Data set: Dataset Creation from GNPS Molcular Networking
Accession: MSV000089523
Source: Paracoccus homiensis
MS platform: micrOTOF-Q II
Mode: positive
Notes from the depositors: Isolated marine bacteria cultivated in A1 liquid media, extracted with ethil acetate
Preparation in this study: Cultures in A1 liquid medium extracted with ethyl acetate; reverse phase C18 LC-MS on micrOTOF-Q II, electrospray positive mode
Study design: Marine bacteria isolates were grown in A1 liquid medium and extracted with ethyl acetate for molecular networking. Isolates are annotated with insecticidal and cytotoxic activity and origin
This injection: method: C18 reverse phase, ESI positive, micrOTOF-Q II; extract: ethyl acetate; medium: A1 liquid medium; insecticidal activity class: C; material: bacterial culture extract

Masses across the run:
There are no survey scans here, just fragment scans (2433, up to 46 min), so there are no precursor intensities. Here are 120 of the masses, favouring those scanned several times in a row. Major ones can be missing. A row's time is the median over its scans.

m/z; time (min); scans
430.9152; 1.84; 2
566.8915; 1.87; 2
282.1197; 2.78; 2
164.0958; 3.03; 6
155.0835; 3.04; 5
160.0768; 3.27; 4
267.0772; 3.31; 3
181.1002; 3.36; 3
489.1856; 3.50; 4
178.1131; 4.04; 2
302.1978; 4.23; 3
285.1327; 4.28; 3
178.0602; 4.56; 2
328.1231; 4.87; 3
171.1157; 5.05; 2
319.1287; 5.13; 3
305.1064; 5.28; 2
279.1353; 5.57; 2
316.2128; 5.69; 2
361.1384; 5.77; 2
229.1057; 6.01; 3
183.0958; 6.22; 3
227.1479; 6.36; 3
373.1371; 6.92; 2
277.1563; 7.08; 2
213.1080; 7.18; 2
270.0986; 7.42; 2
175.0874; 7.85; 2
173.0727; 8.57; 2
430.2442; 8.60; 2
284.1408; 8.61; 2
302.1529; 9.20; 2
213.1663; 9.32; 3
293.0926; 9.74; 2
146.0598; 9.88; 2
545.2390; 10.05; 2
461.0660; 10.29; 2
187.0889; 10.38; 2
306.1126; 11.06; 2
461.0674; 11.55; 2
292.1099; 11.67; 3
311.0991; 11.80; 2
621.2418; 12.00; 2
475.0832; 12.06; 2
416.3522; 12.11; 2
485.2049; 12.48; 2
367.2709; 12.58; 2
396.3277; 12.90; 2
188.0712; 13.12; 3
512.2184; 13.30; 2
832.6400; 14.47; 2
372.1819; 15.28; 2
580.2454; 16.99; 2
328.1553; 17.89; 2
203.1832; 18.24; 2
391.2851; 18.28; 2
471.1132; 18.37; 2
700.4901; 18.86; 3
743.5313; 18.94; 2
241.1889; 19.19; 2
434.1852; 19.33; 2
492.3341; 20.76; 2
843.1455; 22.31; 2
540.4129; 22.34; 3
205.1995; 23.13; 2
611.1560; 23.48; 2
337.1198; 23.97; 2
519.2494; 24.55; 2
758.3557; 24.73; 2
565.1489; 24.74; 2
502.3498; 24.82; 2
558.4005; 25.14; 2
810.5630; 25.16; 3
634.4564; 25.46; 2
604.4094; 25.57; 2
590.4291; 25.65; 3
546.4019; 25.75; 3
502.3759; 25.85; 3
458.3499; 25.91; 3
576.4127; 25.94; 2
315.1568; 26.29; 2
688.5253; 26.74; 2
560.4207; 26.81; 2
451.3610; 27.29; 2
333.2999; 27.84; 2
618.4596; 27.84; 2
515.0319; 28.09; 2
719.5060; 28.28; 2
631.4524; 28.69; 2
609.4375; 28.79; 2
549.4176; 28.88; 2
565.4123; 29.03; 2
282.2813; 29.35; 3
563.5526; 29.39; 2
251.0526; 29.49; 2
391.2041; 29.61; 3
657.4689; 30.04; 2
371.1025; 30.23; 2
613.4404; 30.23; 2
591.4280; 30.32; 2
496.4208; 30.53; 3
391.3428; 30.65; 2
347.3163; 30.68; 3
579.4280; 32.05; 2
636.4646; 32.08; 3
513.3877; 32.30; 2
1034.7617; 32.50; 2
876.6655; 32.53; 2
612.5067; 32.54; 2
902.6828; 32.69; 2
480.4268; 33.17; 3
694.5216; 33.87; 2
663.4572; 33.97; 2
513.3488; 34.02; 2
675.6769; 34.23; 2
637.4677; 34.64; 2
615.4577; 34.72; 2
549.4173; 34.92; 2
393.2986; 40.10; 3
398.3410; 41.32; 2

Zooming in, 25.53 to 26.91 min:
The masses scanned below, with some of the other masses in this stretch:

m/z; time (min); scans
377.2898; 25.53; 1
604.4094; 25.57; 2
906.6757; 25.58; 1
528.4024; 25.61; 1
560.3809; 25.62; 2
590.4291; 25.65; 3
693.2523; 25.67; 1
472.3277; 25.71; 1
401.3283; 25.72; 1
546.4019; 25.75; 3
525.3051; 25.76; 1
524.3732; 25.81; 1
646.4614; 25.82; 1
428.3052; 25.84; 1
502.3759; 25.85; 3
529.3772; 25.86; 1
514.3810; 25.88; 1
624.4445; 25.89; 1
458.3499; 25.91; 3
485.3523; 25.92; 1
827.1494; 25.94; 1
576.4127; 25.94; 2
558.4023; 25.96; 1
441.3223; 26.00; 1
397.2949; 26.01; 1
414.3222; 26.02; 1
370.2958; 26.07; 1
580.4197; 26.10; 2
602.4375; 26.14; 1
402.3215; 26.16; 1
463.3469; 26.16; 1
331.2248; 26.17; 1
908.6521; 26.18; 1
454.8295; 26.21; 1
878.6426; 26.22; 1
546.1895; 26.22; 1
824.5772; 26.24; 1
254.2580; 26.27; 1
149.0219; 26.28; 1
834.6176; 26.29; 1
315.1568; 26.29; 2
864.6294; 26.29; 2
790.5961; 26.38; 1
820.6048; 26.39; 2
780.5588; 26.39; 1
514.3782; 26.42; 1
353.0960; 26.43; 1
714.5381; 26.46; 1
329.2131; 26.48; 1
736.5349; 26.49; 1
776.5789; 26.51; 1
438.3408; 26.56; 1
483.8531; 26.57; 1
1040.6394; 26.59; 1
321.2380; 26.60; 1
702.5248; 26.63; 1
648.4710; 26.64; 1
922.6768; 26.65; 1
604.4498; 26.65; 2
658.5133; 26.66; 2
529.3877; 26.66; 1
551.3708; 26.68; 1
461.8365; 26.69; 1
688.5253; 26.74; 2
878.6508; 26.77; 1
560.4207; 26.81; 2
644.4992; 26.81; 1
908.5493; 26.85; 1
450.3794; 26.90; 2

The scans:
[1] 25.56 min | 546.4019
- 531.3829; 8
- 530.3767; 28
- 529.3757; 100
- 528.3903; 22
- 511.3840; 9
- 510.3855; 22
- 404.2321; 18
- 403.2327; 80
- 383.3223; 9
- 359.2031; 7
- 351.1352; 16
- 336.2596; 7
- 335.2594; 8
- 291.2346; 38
Ion formula probably C29H56NO8+. The call may need more than this one scan.

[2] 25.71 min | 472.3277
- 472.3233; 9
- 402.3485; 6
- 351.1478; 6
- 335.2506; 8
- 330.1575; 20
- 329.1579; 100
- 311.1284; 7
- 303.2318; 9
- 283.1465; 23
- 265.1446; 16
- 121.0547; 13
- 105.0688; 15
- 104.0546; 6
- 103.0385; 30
Small ions: 105.0688 C8H9+, 103.0385 C4H7O3+. No formula scored well. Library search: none.

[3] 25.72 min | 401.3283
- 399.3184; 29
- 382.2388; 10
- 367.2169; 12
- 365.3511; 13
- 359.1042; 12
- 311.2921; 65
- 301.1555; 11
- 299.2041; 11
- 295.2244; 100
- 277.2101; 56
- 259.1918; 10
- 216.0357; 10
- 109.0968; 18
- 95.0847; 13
Small ions: 95.0847 C7H11+. No formula scored well. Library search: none.

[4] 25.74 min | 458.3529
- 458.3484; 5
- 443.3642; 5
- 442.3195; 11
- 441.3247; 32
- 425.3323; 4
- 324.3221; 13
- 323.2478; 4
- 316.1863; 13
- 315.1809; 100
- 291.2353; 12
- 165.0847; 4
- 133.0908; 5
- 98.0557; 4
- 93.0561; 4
Losses from the precursor: NH3 to 441.3247. Ranked ion formulas (unconfirmed): C24H49N3O3P+ 0.13. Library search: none.

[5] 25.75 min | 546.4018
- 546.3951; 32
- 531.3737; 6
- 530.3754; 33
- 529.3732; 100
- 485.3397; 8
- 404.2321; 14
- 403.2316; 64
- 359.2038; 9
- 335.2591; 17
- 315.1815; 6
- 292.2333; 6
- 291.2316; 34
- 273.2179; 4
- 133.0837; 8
Likely formula C29H52O8 ([M+NH4]+, ion C29H56NO8+). Estimated probability 0.89. Likely class: Benzene and substituted derivatives.
Structure candidates for C29H52O8 [M+NH4]+, most likely first: CCCCCCC(C)(C)c1ccc(OCCOCCOCCOCCOCCOCCOCCO)cc1, p=0.08; CCCCCCCCCc1ccc(OCCOCCOCCOCCOCCOCCOCCO)cc1, p=0.05; other, p=0.87
Fragment ions: 291.2316 = C19H31O2+; 359.2038 = C18H31O7+; 403.2316 = C20H35O8+; 529.3732 = C29H53O8+ (loss of NH3); 546.3951 = precursor

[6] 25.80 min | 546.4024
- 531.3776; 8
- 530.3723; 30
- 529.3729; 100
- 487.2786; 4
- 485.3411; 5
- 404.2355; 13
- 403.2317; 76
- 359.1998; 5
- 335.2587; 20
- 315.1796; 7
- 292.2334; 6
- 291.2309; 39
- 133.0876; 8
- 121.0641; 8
Likely formula C29H52O8 ([M+NH4]+, ion C29H56NO8+). Estimated probability 0.89. Likely class: Benzene and substituted derivatives.
Structure candidates for C29H52O8 [M+NH4]+, most likely first: CCCCCCC(C)(C)c1ccc(OCCOCCOCCOCCOCCOCCOCCO)cc1, p=0.08; CCCCCCCCCc1ccc(OCCOCCOCCOCCOCCOCCOCCO)cc1, p=0.05; other, p=0.87
Fragment ions: 121.0641 = C8H9O+; 291.2309 = C19H31O2+; 315.1796 = C16H27O6+; 403.2317 = C20H35O8+; 529.3729 = C29H53O8+ (loss of NH3)

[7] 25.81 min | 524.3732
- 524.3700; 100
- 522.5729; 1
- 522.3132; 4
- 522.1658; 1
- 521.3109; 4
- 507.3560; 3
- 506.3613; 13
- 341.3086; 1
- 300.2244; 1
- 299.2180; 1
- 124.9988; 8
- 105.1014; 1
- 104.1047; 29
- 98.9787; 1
The ion is C26H55NO7P+.

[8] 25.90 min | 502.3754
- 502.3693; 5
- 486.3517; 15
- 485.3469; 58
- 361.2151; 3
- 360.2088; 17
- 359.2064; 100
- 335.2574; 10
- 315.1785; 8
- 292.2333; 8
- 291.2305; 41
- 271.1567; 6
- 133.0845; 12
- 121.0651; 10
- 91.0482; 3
Likely formula C27H48O7 ([M+NH4]+, ion C27H52NO7+). Estimated probability 0.95.
Structure candidates for C27H48O7 [M+NH4]+, most likely first: CCCCCCC(C)(C)c1ccc(OCCOCCOCCOCCOCCOCCO)cc1, p=0.16; CCCCCCCCCc1ccc(OCCOCCOCCOCCOCCOCCO)cc1, p=0.04; other, p=0.80
Fragment ions: 121.0651 = C8H9O+; 315.1785 = C16H27O6+; 359.2064 = C18H31O7+; 485.3469 = C27H49O7+ (loss of NH3); 502.3693 = precursor

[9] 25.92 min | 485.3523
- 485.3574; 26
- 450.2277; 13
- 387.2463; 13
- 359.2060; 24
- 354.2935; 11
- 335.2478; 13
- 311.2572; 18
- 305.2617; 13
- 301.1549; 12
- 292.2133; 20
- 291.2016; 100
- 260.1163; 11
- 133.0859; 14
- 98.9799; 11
Appears at about the same time as scan 8, and the two masses fit one molecule, C27H48O7, as [M+NH4]+ there and [M+H]+ here. That would make the ion C27H49O7+.

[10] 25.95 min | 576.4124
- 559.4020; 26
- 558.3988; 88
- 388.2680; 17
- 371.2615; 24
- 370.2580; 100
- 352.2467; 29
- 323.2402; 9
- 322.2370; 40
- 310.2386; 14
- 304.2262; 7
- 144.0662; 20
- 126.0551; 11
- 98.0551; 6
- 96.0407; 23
Likely formula C30H57NO9 ([M+H]+, ion C30H58NO9+). Estimated probability 0.95.
Fragment ions: 126.0551 = C6H8NO2+; 304.2262 = C19H30NO2+; 370.2580 = C20H36NO5+; 388.2680 = C20H38NO6+; 558.3988 = C30H56NO8+ (loss of H2O)

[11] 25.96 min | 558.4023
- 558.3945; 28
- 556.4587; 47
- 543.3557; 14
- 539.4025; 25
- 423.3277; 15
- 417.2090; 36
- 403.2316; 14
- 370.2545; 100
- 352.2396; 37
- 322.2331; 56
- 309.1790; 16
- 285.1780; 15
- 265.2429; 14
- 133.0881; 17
The ion is C30H56NO8+. This ion alone may not settle the call.

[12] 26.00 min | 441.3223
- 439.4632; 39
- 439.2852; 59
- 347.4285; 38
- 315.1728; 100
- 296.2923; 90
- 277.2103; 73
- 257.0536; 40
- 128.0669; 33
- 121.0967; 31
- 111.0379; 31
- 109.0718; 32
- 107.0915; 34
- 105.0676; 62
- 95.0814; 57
Ion formula probably C25H45O6+. This ion alone may not settle the call. Much of the strong signal is not assigned to this ion.

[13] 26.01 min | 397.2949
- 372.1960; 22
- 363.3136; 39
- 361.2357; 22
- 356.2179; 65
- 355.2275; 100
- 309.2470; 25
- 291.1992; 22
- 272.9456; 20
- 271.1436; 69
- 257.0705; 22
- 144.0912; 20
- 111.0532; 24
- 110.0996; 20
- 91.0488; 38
Ion formula probably C23H41O5+. This ion alone may not settle the call. Much of the strong signal is not assigned to this ion.

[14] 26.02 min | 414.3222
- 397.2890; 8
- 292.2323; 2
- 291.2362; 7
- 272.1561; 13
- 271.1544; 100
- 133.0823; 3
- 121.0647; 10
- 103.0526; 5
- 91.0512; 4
Tentatively CCCCCCC(C)(C)c1ccc(OCCOCCOCCOCCO)cc1 or a related isomer (C23H40O5, [M+NH4]+). Estimated probability 0.51.
Structure candidates for C23H40O5 [M+NH4]+, most likely first: CCCCCCC(C)(C)c1ccc(OCCOCCOCCOCCO)cc1, p=0.41; other, p=0.59
Fragment ions: 121.0647 = C8H9O+; 271.1544 = C14H23O5+

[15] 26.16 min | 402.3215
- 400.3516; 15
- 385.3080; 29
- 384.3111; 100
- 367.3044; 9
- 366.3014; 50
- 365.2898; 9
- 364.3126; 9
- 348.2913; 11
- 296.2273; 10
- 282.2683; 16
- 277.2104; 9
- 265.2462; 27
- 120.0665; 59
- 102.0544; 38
Likely formula C22H43NO5 ([M+H]+, ion C22H44NO5+).

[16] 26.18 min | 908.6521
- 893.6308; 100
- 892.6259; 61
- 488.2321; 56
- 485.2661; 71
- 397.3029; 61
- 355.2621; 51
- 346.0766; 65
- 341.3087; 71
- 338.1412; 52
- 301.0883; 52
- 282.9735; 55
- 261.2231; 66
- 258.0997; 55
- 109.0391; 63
Ion formula probably C48H94NO12S+. Estimated probability 0.57.
Fragment ions: 258.0997 = C8H20NO6S+; 261.2231 = C15H33OS+; 282.9735 = C7H7O10S+; 301.0883 = C17H17O3S+; 355.2621 = C24H35O2+

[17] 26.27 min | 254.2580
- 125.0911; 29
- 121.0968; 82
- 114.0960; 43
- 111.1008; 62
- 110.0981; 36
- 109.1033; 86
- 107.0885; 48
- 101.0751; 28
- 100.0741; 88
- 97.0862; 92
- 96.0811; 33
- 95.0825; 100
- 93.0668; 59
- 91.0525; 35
Small ions: 96.0811 C6H10N+. No formula scored well. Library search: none.

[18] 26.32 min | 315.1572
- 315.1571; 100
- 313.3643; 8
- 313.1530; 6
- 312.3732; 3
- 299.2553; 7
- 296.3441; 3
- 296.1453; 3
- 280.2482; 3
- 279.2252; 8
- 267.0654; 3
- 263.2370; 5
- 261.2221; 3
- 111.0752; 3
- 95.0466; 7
The ion is C17H24NaO4+. This ion alone may not settle the call.

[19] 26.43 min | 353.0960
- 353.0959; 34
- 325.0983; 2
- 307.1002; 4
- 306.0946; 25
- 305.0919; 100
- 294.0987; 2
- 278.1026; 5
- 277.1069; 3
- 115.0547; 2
Losses from the precursor: CH4S to 305.0919. Ranked ion formulas (unconfirmed): C19H17N2O3S+ 0.60. The first would be C19H16N2O3S as [M+H]+. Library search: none.

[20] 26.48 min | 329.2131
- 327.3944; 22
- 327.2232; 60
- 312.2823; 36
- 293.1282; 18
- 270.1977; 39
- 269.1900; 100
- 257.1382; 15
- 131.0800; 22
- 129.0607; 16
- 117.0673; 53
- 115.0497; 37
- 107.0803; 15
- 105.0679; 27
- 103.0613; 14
Losses from the precursor: C2H4O2 to 269.1900. Small ions: 131.0800 C5H11N2O2+, 107.0803 C3H11N2O2+. No formula scored well. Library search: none.

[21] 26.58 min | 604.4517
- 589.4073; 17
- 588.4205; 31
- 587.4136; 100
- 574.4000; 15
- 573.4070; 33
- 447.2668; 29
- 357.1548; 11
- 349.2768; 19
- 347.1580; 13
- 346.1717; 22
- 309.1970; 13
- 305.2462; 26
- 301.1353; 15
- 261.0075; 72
Losses from the precursor: CH5N to 573.4070. No formula scored well. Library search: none.

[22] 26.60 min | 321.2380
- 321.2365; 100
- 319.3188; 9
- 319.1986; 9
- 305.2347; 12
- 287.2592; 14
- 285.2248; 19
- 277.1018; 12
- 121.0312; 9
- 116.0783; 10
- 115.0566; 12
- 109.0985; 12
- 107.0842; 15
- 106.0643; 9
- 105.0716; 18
Small ions: 106.0643 C7H8N+. No formula scored well. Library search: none.

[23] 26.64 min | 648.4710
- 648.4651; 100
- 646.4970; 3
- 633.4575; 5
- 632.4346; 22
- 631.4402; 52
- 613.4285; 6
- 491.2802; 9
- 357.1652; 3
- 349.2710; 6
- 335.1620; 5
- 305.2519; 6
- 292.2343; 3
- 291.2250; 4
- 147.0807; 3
Ion formula probably C35H62N5O6+. Estimated probability 0.59.
Fragment ions: 147.0807 = C10H11O+; 305.2519 = C14H33N4O3+; 335.1620 = C22H23O3+; 349.2710 = C22H37O3+; 613.4285 = C35H57N4O5+ (loss of H2O + NH3); 631.4402 = C35H59N4O6+ (loss of NH3); 632.4346 = C34H58N5O6+ (loss of CH4); 648.4651 = precursor

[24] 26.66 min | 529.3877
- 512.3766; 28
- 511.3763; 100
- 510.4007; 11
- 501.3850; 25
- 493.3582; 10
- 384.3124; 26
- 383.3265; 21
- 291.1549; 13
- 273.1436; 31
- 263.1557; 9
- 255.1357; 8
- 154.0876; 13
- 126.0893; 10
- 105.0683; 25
Losses from the precursor: C6H10O4 to 383.3265. No formula scored well. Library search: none.

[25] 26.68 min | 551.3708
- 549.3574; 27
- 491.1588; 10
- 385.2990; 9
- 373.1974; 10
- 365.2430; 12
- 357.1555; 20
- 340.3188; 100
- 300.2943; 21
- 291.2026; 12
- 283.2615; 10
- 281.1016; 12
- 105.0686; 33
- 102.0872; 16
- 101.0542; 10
Ranked ion formulas (unconfirmed): C30H51N2O7+ 0.39. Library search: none.

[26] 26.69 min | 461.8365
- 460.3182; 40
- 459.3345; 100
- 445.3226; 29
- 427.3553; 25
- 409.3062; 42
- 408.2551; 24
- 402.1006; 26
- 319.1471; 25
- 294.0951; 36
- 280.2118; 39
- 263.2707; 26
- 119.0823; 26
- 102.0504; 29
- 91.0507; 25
No formula scored well. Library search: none.

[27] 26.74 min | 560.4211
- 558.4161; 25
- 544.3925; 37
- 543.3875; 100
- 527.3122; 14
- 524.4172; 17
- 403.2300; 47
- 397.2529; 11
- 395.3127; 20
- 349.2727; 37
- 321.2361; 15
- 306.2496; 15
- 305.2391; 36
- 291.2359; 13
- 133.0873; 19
Ion formula probably C30H58NO8+. This scan alone may not settle the call. Estimated probability 0.69.
Fragment ions: 395.3127 = C24H43O4+; 403.2300 = C20H35O8+; 543.3875 = C30H55O8+ (loss of NH3)

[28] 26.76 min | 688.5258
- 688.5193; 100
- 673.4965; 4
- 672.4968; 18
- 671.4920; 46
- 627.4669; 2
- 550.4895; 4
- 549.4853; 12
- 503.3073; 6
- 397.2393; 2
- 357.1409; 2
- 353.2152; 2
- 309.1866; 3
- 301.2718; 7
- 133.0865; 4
Likely formula C34H70O12 ([M+NH4]+, ion C34H74NO12+). Estimated probability 0.78.
Structure candidates for C34H70O12 [M+NH4]+, most likely first: CCCCCCCCCCCCOCCOCCOCCOCCOCCOCCOCCOCCOCCOCCOCCO, p=0.49; other, p=0.51
Fragment ions: 301.2718 = C18H37O3+; 353.2152 = C16H33O8+; 503.3073 = C22H47O12+; 627.4669 = C32H67O11+ (loss of C2H7NO); 671.4920 = C34H71O12+ (loss of NH3); 688.5193 = precursor

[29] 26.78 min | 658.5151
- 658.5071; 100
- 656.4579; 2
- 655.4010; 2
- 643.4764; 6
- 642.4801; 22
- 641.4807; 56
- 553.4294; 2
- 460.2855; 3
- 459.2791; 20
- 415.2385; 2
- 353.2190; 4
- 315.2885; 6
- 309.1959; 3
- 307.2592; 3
Ion formula probably C33H72NO11+. Estimated probability 0.79. Likely class: Organooxygen compounds.
Fragment ions: 315.2885 = C19H39O3+; 459.2791 = C20H43O11+; 553.4294 = C29H61O9+; 641.4807 = C33H69O11+ (loss of NH3); 642.4801 = C32H68NO11+ (loss of CH4); 658.5071 = precursor

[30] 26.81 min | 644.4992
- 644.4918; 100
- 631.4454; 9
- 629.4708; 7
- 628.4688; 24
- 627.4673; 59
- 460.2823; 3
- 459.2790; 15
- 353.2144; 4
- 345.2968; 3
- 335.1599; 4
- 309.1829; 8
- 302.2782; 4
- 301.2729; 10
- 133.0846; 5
Likely formula C32H66O11 ([M+NH4]+, ion C32H70NO11+). Estimated probability 0.76.
Structure candidates for C32H66O11 [M+NH4]+, most likely first: CCCCCCCCCCCCOCCOCCOCCOCCOCCOCCOCCOCCOCCOCCO, p=0.49; other, p=0.51
Fragment ions: 133.0846 = C6H13O3+; 301.2729 = C18H37O3+; 309.1829 = C21H25O2+; 345.2968 = C20H41O4+; 353.2144 = C16H33O8+; 459.2790 = C20H43O11+; 627.4673 = C32H67O11+ (loss of NH3); 644.4918 = precursor

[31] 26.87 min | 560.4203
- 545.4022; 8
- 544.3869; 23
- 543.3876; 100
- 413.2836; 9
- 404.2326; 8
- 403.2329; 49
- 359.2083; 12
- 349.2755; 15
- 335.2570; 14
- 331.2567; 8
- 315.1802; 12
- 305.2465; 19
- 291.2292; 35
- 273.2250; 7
Likely formula C30H54O8 ([M+NH4]+, ion C30H58NO8+). Estimated probability 0.90.
Fragment ions: 291.2292 = C19H31O2+; 305.2465 = C20H33O2+; 315.1802 = C16H27O6+; 403.2329 = C20H35O8+; 543.3876 = C30H55O8+ (loss of NH3)

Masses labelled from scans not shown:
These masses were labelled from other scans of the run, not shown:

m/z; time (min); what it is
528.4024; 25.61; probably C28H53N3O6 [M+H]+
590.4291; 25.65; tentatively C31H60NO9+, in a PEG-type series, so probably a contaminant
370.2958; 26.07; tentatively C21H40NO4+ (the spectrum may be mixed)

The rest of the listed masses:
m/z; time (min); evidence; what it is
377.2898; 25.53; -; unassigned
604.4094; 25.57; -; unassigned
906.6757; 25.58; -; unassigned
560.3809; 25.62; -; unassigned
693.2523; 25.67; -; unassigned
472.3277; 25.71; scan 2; unassigned
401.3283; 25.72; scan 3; unassigned
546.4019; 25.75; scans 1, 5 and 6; probably C29H52O8 [M+NH4]+, in a PEG-type series, so probably a contaminant
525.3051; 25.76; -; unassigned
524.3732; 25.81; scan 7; probably C26H55NO7P+
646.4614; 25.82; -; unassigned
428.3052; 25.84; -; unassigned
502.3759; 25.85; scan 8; probably C27H48O7 [M+NH4]+, in a PEG-type series, so probably a contaminant
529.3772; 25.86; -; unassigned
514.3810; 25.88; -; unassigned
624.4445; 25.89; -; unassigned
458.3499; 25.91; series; likely a PEG-type polymer or detergent, one of a series 44.026 Da apart in neutral mass
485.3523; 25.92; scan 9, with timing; probably [M+H]+ of the molecule that gives 502.3759 (C27H48O7), in a PEG-type series, so probably a contaminant
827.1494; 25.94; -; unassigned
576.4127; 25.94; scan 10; probably C30H57NO9 [M+H]+
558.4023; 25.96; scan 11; probably C30H56NO8+
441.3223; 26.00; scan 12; tentatively C25H45O6+ (the spectrum may be mixed)
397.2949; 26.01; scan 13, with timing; probably [M+H]+ of the molecule that gives 414.3222 (tentatively CCCCCCC(C)(C)c1ccc(OCCOCCOCCOCCO)cc1 or an isomer), usually a lab contaminant
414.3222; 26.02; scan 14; tentatively CCCCCCC(C)(C)c1ccc(OCCOCCOCCOCCO)cc1 or an isomer, C23H40O5 [M+NH4]+, usually a lab contaminant
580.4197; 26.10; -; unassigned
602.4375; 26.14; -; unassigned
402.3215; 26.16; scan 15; probably C22H43NO5 [M+H]+
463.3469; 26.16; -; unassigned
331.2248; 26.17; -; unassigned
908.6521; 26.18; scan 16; tentatively C48H94NO12S+
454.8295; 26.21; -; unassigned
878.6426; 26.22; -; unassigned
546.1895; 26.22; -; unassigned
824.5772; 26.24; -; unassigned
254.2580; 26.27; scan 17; unassigned
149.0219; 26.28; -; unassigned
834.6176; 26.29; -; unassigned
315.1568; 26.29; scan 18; probably C17H24NaO4+
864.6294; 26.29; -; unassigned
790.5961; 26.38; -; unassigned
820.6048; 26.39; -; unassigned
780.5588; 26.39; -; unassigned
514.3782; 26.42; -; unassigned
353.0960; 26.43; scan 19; unassigned
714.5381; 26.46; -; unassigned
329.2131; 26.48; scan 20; unassigned
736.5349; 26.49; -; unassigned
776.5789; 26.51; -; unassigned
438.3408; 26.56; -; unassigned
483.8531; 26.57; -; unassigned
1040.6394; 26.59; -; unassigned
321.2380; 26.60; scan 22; unassigned
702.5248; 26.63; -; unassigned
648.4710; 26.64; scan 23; tentatively C35H62N5O6+
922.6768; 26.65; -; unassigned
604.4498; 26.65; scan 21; unassigned
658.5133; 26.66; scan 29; tentatively C33H72NO11+
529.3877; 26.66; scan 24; unassigned
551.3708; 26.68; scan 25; unassigned
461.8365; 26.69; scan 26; unassigned
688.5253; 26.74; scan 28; probably C34H70O12 [M+NH4]+
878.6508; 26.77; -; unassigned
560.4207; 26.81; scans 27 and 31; probably C30H54O8 [M+NH4]+
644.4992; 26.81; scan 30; probably C32H66O11 [M+NH4]+
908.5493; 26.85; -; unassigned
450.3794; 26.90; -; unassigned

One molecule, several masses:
- At 25.85 min, 2 masses probably come from one molecule, C27H48O7, in a PEG-type series, so probably a contaminant: 502.3759 [M+NH4]+ and 485.3523 [M+H]+.
- At 26.02 min, 2 masses probably come from one molecule, tentatively CCCCCCC(C)(C)c1ccc(OCCOCCOCCOCCO)cc1 or an isomer (C23H40O5), usually a lab contaminant: 414.3222 [M+NH4]+ and 397.2949 [M+H]+.